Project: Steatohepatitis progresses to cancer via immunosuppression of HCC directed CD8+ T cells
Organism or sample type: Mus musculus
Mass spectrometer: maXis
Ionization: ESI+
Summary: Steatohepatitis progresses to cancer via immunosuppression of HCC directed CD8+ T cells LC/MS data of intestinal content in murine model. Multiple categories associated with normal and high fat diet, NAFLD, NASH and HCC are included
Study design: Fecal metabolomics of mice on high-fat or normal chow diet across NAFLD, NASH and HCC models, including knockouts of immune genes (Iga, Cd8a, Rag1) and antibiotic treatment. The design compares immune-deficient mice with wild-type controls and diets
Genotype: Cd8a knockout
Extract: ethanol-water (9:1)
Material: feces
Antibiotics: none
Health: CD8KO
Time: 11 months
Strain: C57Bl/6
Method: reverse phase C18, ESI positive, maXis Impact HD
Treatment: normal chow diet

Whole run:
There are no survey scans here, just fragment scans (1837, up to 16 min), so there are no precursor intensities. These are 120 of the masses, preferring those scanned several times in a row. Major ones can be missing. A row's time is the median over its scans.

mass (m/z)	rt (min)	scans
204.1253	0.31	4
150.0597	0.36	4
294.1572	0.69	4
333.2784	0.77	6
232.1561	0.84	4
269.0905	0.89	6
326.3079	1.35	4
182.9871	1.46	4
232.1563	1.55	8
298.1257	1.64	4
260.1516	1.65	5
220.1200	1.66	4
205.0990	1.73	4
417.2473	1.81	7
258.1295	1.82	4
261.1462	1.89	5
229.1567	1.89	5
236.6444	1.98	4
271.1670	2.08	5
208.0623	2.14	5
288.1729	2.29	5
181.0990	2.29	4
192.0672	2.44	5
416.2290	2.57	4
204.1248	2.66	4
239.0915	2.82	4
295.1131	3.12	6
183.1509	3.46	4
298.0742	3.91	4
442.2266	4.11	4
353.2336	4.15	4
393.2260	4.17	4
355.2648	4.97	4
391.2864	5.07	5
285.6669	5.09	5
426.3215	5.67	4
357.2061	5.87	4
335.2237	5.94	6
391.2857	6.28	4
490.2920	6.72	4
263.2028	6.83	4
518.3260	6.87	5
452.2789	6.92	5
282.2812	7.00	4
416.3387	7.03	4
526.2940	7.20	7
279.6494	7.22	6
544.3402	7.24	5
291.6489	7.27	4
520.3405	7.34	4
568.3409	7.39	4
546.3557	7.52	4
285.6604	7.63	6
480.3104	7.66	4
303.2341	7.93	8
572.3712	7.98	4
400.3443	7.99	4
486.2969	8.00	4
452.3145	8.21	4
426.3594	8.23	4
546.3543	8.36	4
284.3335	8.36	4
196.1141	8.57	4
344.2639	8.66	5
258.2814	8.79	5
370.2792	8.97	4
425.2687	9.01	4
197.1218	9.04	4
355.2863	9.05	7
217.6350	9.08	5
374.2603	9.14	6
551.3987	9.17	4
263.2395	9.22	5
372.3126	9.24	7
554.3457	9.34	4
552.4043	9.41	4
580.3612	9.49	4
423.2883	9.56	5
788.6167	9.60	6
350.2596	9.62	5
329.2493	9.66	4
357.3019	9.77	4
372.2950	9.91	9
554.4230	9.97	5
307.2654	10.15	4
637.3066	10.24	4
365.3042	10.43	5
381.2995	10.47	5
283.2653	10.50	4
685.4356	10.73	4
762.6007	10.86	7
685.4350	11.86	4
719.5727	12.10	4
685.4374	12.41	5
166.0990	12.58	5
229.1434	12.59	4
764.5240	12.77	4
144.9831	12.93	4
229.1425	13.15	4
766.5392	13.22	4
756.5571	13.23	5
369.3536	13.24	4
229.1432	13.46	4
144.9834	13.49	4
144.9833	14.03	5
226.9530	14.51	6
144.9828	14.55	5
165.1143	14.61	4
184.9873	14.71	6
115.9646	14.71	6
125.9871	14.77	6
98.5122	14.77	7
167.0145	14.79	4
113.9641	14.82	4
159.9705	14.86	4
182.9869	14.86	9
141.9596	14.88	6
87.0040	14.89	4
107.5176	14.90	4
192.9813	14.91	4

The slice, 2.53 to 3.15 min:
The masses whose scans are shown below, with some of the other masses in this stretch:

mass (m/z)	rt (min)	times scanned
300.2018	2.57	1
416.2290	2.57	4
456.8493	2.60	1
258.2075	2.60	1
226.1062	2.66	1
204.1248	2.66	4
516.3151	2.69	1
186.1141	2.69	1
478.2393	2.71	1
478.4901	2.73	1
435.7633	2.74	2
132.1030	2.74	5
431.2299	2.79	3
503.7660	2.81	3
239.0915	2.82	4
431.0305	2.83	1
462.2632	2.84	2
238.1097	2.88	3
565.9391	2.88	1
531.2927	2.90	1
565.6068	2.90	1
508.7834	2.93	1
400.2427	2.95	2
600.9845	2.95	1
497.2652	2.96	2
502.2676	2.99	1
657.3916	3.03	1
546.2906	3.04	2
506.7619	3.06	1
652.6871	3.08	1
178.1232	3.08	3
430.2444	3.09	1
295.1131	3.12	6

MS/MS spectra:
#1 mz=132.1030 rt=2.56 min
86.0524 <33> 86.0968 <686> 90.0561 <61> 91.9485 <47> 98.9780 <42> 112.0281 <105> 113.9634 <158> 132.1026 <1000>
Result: [M+H]+ of C6H13NO2; a weak lead is Leucine, CC(C)CC(N)C(=O)O or something close to it. Confidence 0.57. Class: Carboxylic acids and derivatives. This scan alone may not settle the call.
Fragment ions:
- 132.1026 precursor
- 90.0561 C3H8NO2+
- 86.0968 C5H12N+

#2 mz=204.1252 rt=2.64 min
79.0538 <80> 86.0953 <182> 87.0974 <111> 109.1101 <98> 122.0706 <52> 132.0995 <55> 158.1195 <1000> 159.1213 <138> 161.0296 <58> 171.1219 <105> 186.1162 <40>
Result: Composition C9H18NO4+; not identified further. Confidence 0.90. Class: Carboxylic acids and derivatives. This scan alone may not settle the call.
Fragment ions:
- 158.1195 C8H16NO2+
- 86.0953 C5H12N+
- 79.0538 C6H7+

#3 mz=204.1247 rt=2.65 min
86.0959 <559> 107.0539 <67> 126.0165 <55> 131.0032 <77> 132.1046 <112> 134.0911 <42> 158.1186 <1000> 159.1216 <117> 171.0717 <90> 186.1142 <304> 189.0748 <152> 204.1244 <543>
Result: Neutral losses: H2O to 186.1142, CH2O2 to 158.1186. Ranked ion formulas (unconfirmed): C9H18NO4+, score 0.93. If right, neutral C9H17NO4, [M+H]+. Under C9H18NO4+: peaks explained: 186.1142 C9H16NO3+, 158.1186 C8H16NO2+, 86.0959 C5H12N+. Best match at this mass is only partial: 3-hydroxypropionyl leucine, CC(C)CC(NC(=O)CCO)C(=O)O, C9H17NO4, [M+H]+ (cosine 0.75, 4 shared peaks).

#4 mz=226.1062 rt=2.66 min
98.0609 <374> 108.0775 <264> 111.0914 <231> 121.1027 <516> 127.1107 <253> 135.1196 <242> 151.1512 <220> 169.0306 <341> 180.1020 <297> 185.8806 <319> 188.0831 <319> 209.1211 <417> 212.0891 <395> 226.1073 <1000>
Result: Composition C9H17NNaO4+; not identified further. Another ion of the same compound would help confirm this.

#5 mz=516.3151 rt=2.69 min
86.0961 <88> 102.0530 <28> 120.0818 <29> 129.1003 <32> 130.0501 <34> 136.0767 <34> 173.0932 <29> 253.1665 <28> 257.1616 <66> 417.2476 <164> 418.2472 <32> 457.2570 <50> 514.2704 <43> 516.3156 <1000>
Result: Low-mass fragments fit 86.0961 C5H12N+.

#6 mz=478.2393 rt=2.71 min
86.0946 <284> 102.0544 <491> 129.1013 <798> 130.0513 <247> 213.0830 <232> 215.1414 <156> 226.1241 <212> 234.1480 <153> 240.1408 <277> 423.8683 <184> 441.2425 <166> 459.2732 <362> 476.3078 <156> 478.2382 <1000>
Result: Low-mass fragments fit 102.0544 C4H8NO2+.

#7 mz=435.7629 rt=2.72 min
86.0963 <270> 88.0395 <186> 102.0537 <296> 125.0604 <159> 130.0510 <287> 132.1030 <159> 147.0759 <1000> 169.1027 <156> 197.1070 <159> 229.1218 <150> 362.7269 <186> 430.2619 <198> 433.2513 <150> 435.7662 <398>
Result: Low-mass fragments fit 147.0759 C5H11N2O3+, 102.0537 C4H8NO2+, 88.0395 C3H6NO2+, 86.0963 C5H12N+.

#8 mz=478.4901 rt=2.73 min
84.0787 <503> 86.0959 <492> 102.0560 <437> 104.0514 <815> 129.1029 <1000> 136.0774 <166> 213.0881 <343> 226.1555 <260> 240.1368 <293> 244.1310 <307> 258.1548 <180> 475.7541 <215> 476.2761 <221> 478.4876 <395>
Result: Low-mass fragments fit 102.0560 C4H8NO2+, 86.0959 C5H12N+.

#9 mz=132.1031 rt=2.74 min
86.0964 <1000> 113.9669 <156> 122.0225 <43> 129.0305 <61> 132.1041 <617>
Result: [M+H]+ of C6H13NO2; a weak lead is Leucine, CC(C)CC(N)C(=O)O or something close to it. Confidence 0.60. Class: Carboxylic acids and derivatives.
Fragment ions:
- 132.1041 precursor
- 86.0964 C5H12N+

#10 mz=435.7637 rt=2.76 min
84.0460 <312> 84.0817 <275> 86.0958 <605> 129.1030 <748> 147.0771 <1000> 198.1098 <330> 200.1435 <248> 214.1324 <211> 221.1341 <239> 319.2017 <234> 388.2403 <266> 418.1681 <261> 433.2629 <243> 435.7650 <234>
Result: Low-mass fragments fit 86.0958 C5H12N+, 84.0817 C5H10N+, 84.0460 C4H6NO+.

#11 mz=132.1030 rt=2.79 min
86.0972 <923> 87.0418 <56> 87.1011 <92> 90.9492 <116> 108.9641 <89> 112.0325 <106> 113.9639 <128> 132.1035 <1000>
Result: Ion C6H14NO2+, likely [M+H]+ of C6H13NO2; structure open. Confidence 0.92. Class: Carboxylic acids and derivatives. This scan alone may not settle the call.
Fragment ions:
- 132.1035 precursor
- 86.0972 C5H12N+
Structure candidates for C6H13NO2 [M+H]+, most likely first:
- Leucine, CC(C)CC(N)C(=O)O (44%)
- Isoleucine, CCC(C)C(N)C(=O)O (9%)
- not listed (47%)

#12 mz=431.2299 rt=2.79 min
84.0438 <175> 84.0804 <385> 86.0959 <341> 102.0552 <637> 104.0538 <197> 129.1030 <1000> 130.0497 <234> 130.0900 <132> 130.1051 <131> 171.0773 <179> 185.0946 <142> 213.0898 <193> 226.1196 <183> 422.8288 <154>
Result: Ion formula probably C22H31N4O5+. This scan alone may not settle the call. Confidence 0.78.
Fragment ions:
- 226.1196 C10H16N3O3+
- 185.0946 C8H13N2O3+
- 171.0773 C7H11N2O3+
- 130.0497 C5H8NO3+
- 129.1030 C6H13N2O+
- 102.0552 C4H8NO2+
- 86.0959 C5H12N+
- 84.0804 C5H10N+
- 84.0438 C4H6NO+

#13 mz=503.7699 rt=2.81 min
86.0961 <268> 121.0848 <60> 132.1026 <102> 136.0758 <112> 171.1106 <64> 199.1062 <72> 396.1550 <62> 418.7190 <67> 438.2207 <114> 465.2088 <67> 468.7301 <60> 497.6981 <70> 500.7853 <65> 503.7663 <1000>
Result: Neutral losses: H2O + NH3 to 468.7301. Low-mass fragments fit 121.0848 C5H13O3+, 86.0961 C5H12N+.

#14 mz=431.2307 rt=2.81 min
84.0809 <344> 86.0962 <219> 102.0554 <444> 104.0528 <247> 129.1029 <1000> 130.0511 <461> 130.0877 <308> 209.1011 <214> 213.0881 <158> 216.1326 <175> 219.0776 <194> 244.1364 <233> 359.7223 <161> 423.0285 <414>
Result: Ion formula probably C22H31N4O5+. This scan alone may not settle the call. Confidence 0.78.
Fragment ions:
- 244.1364 C15H18NO2+
- 219.0776 C11H11N2O3+
- 213.0881 C9H13N2O4+
- 130.0877 C6H12NO2+
- 130.0511 C5H8NO3+
- 129.1029 C6H13N2O+
- 102.0554 C4H8NO2+
- 86.0962 C5H12N+
- 84.0809 C5H10N+

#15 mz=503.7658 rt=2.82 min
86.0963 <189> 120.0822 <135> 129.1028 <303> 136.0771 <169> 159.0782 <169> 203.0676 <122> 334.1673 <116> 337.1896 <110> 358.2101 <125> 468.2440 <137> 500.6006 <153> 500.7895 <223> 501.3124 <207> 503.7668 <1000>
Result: Low-mass fragments fit 86.0963 C5H12N+.

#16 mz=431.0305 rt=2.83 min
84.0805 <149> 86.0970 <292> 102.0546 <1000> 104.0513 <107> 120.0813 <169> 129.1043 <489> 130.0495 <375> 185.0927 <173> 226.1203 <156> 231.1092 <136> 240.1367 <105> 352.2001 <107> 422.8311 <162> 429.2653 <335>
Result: Low-mass fragments fit 102.0546 C4H8NO2+, 86.0970 C5H12N+, 84.0805 C5H10N+.

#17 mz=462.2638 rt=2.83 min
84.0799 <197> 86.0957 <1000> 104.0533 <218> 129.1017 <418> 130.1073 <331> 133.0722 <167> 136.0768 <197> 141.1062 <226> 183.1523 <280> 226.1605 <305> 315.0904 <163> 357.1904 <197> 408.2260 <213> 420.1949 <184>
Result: Low-mass fragments fit 86.0957 C5H12N+, 84.0799 C5H10N+.

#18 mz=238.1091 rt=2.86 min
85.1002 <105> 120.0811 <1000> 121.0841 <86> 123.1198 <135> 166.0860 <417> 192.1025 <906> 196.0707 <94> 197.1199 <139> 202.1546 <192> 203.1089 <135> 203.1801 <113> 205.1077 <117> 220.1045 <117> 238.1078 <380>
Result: [M+H]+ of C12H15NO4; a weak lead is N-lactoyl-phenylalanine, CC(O)C(=O)NC(Cc1ccccc1)C(=O)O or something close to it. This scan alone may not settle the call. Confidence 0.52.
Fragment ions:
- 238.1078 precursor
- 192.1025 C11H14NO2+
- 166.0860 C9H12NO2+
- 120.0811 C8H10N+
- 85.1002 C6H13+
Structure candidates for C12H15NO4 [M+H]+, most likely first:
- N-lactoyl-phenylalanine, CC(O)C(=O)NC(Cc1ccccc1)C(=O)O (16%)
- not listed (84%)

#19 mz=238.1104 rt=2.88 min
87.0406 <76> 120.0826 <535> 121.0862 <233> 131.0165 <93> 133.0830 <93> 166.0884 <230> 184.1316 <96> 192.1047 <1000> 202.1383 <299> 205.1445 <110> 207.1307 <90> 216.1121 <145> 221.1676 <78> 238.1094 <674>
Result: [M+H]+ of C12H15NO4; a weak lead is N-lactoyl-phenylalanine, CC(O)C(=O)NC(Cc1ccccc1)C(=O)O or something close to it. Confidence 0.56.
Fragment ions:
- 238.1094 precursor
- 192.1047 C11H14NO2+
- 166.0884 C9H12NO2+
- 120.0826 C8H10N+
Structure candidates for C12H15NO4 [M+H]+, most likely first:
- N-lactoyl-phenylalanine, CC(O)C(=O)NC(Cc1ccccc1)C(=O)O (23%)
- not listed (77%)

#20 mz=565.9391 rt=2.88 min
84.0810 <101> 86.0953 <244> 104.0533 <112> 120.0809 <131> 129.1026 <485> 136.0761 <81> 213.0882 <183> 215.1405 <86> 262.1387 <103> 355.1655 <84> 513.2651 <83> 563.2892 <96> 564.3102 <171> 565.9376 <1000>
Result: Low-mass fragments fit 86.0953 C5H12N+, 84.0810 C5H10N+.

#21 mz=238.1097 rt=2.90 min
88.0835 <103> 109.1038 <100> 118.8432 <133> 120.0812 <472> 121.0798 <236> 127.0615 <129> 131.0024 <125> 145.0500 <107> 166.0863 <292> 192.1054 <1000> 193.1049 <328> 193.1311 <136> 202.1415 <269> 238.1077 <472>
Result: Ion formula probably C12H16NO4+.

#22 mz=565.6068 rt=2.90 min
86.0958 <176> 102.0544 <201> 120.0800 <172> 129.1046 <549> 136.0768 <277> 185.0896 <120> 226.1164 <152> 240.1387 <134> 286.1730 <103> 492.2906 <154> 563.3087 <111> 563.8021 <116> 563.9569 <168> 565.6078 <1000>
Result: Low-mass fragments fit 129.1046 C6H13N2O+, 102.0544 C4H8NO2+, 86.0958 C5H12N+.

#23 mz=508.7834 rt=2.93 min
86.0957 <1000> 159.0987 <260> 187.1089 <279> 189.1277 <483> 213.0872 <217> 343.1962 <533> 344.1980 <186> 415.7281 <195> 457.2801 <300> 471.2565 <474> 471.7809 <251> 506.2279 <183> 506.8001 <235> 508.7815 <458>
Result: Low-mass fragments fit 86.0957 C5H12N+.

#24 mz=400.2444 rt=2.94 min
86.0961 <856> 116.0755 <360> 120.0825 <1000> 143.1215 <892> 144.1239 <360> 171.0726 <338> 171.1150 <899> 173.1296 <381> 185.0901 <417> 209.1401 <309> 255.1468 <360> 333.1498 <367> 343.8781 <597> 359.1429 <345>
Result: Low-mass fragments fit 86.0961 C5H12N+.

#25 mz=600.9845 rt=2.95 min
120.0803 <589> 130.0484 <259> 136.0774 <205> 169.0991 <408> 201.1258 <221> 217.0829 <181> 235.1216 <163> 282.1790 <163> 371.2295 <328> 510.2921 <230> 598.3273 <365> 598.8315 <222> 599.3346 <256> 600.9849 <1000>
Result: Unassigned.

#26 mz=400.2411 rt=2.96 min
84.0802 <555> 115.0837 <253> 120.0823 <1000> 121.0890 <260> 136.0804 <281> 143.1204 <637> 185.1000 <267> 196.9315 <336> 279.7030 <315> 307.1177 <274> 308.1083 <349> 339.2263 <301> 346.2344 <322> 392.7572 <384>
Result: Low-mass fragments fit 143.1204 C7H15N2O+, 84.0802 C5H10N+.

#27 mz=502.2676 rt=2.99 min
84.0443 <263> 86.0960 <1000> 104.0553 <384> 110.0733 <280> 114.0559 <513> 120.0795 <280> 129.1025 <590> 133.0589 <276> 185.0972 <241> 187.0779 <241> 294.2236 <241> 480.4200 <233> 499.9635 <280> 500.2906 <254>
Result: Ion formula probably C24H40NO10+. Another ion of the same compound would help confirm this.

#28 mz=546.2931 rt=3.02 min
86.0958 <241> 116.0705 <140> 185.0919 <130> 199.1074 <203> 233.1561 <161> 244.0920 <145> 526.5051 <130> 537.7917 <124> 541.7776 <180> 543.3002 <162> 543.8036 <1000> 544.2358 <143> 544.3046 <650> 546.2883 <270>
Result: Low-mass fragments fit 116.0705 C5H10NO2+, 86.0958 C5H12N+.

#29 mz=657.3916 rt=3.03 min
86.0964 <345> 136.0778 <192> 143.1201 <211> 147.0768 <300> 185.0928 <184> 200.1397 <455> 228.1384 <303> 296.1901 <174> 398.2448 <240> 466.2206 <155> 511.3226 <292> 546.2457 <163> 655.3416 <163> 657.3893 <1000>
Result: Low-mass fragments fit 86.0964 C5H12N+.

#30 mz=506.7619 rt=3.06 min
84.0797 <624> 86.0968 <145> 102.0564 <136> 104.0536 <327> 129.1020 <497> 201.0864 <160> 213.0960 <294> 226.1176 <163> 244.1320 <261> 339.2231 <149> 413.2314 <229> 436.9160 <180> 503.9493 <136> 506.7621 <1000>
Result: Low-mass fragments fit 102.0564 C4H8NO2+, 86.0968 C5H12N+, 84.0797 C5H10N+.

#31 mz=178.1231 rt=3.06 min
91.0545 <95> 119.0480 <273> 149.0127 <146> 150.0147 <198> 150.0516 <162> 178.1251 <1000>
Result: Ion formula probably C11H16NO+.

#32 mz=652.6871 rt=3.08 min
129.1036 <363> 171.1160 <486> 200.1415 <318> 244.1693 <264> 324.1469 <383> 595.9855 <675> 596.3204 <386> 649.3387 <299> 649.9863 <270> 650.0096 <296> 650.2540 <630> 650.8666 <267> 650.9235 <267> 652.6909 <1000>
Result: Unassigned.

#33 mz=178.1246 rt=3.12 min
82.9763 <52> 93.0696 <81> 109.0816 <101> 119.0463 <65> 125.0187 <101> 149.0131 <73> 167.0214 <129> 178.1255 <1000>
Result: Ion formula probably C11H16NO+. This scan alone may not settle the call.

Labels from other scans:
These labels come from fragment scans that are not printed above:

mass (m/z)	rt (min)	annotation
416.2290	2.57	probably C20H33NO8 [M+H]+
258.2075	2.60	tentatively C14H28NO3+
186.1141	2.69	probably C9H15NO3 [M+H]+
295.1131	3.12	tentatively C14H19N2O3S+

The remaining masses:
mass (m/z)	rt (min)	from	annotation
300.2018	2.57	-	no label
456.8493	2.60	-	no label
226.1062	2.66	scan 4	probably C9H17NNaO4+
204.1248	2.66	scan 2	probably C9H18NO4+
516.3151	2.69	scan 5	no label
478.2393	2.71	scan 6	no label
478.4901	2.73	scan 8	no label
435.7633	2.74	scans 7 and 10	no label
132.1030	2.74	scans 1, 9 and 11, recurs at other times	tentatively Leucine or an isomer, C6H13NO2 [M+H]+ (perhaps background, or a peak's tail)
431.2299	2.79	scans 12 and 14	tentatively C22H31N4O5+
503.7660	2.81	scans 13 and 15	no label
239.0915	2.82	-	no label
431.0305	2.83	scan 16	no label
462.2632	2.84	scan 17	no label
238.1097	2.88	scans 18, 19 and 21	tentatively N-lactoyl-phenylalanine or an isomer, C12H15NO4 [M+H]+
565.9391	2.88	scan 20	no label
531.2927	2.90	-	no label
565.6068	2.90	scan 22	no label
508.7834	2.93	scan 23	no label
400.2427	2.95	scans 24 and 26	no label
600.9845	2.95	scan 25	no label
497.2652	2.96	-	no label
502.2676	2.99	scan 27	tentatively C24H40NO10+
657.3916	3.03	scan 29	no label
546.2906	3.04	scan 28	no label
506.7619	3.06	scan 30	no label
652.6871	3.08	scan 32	no label
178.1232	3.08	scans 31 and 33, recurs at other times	tentatively C11H16NO+ (perhaps background, or a peak's tail)
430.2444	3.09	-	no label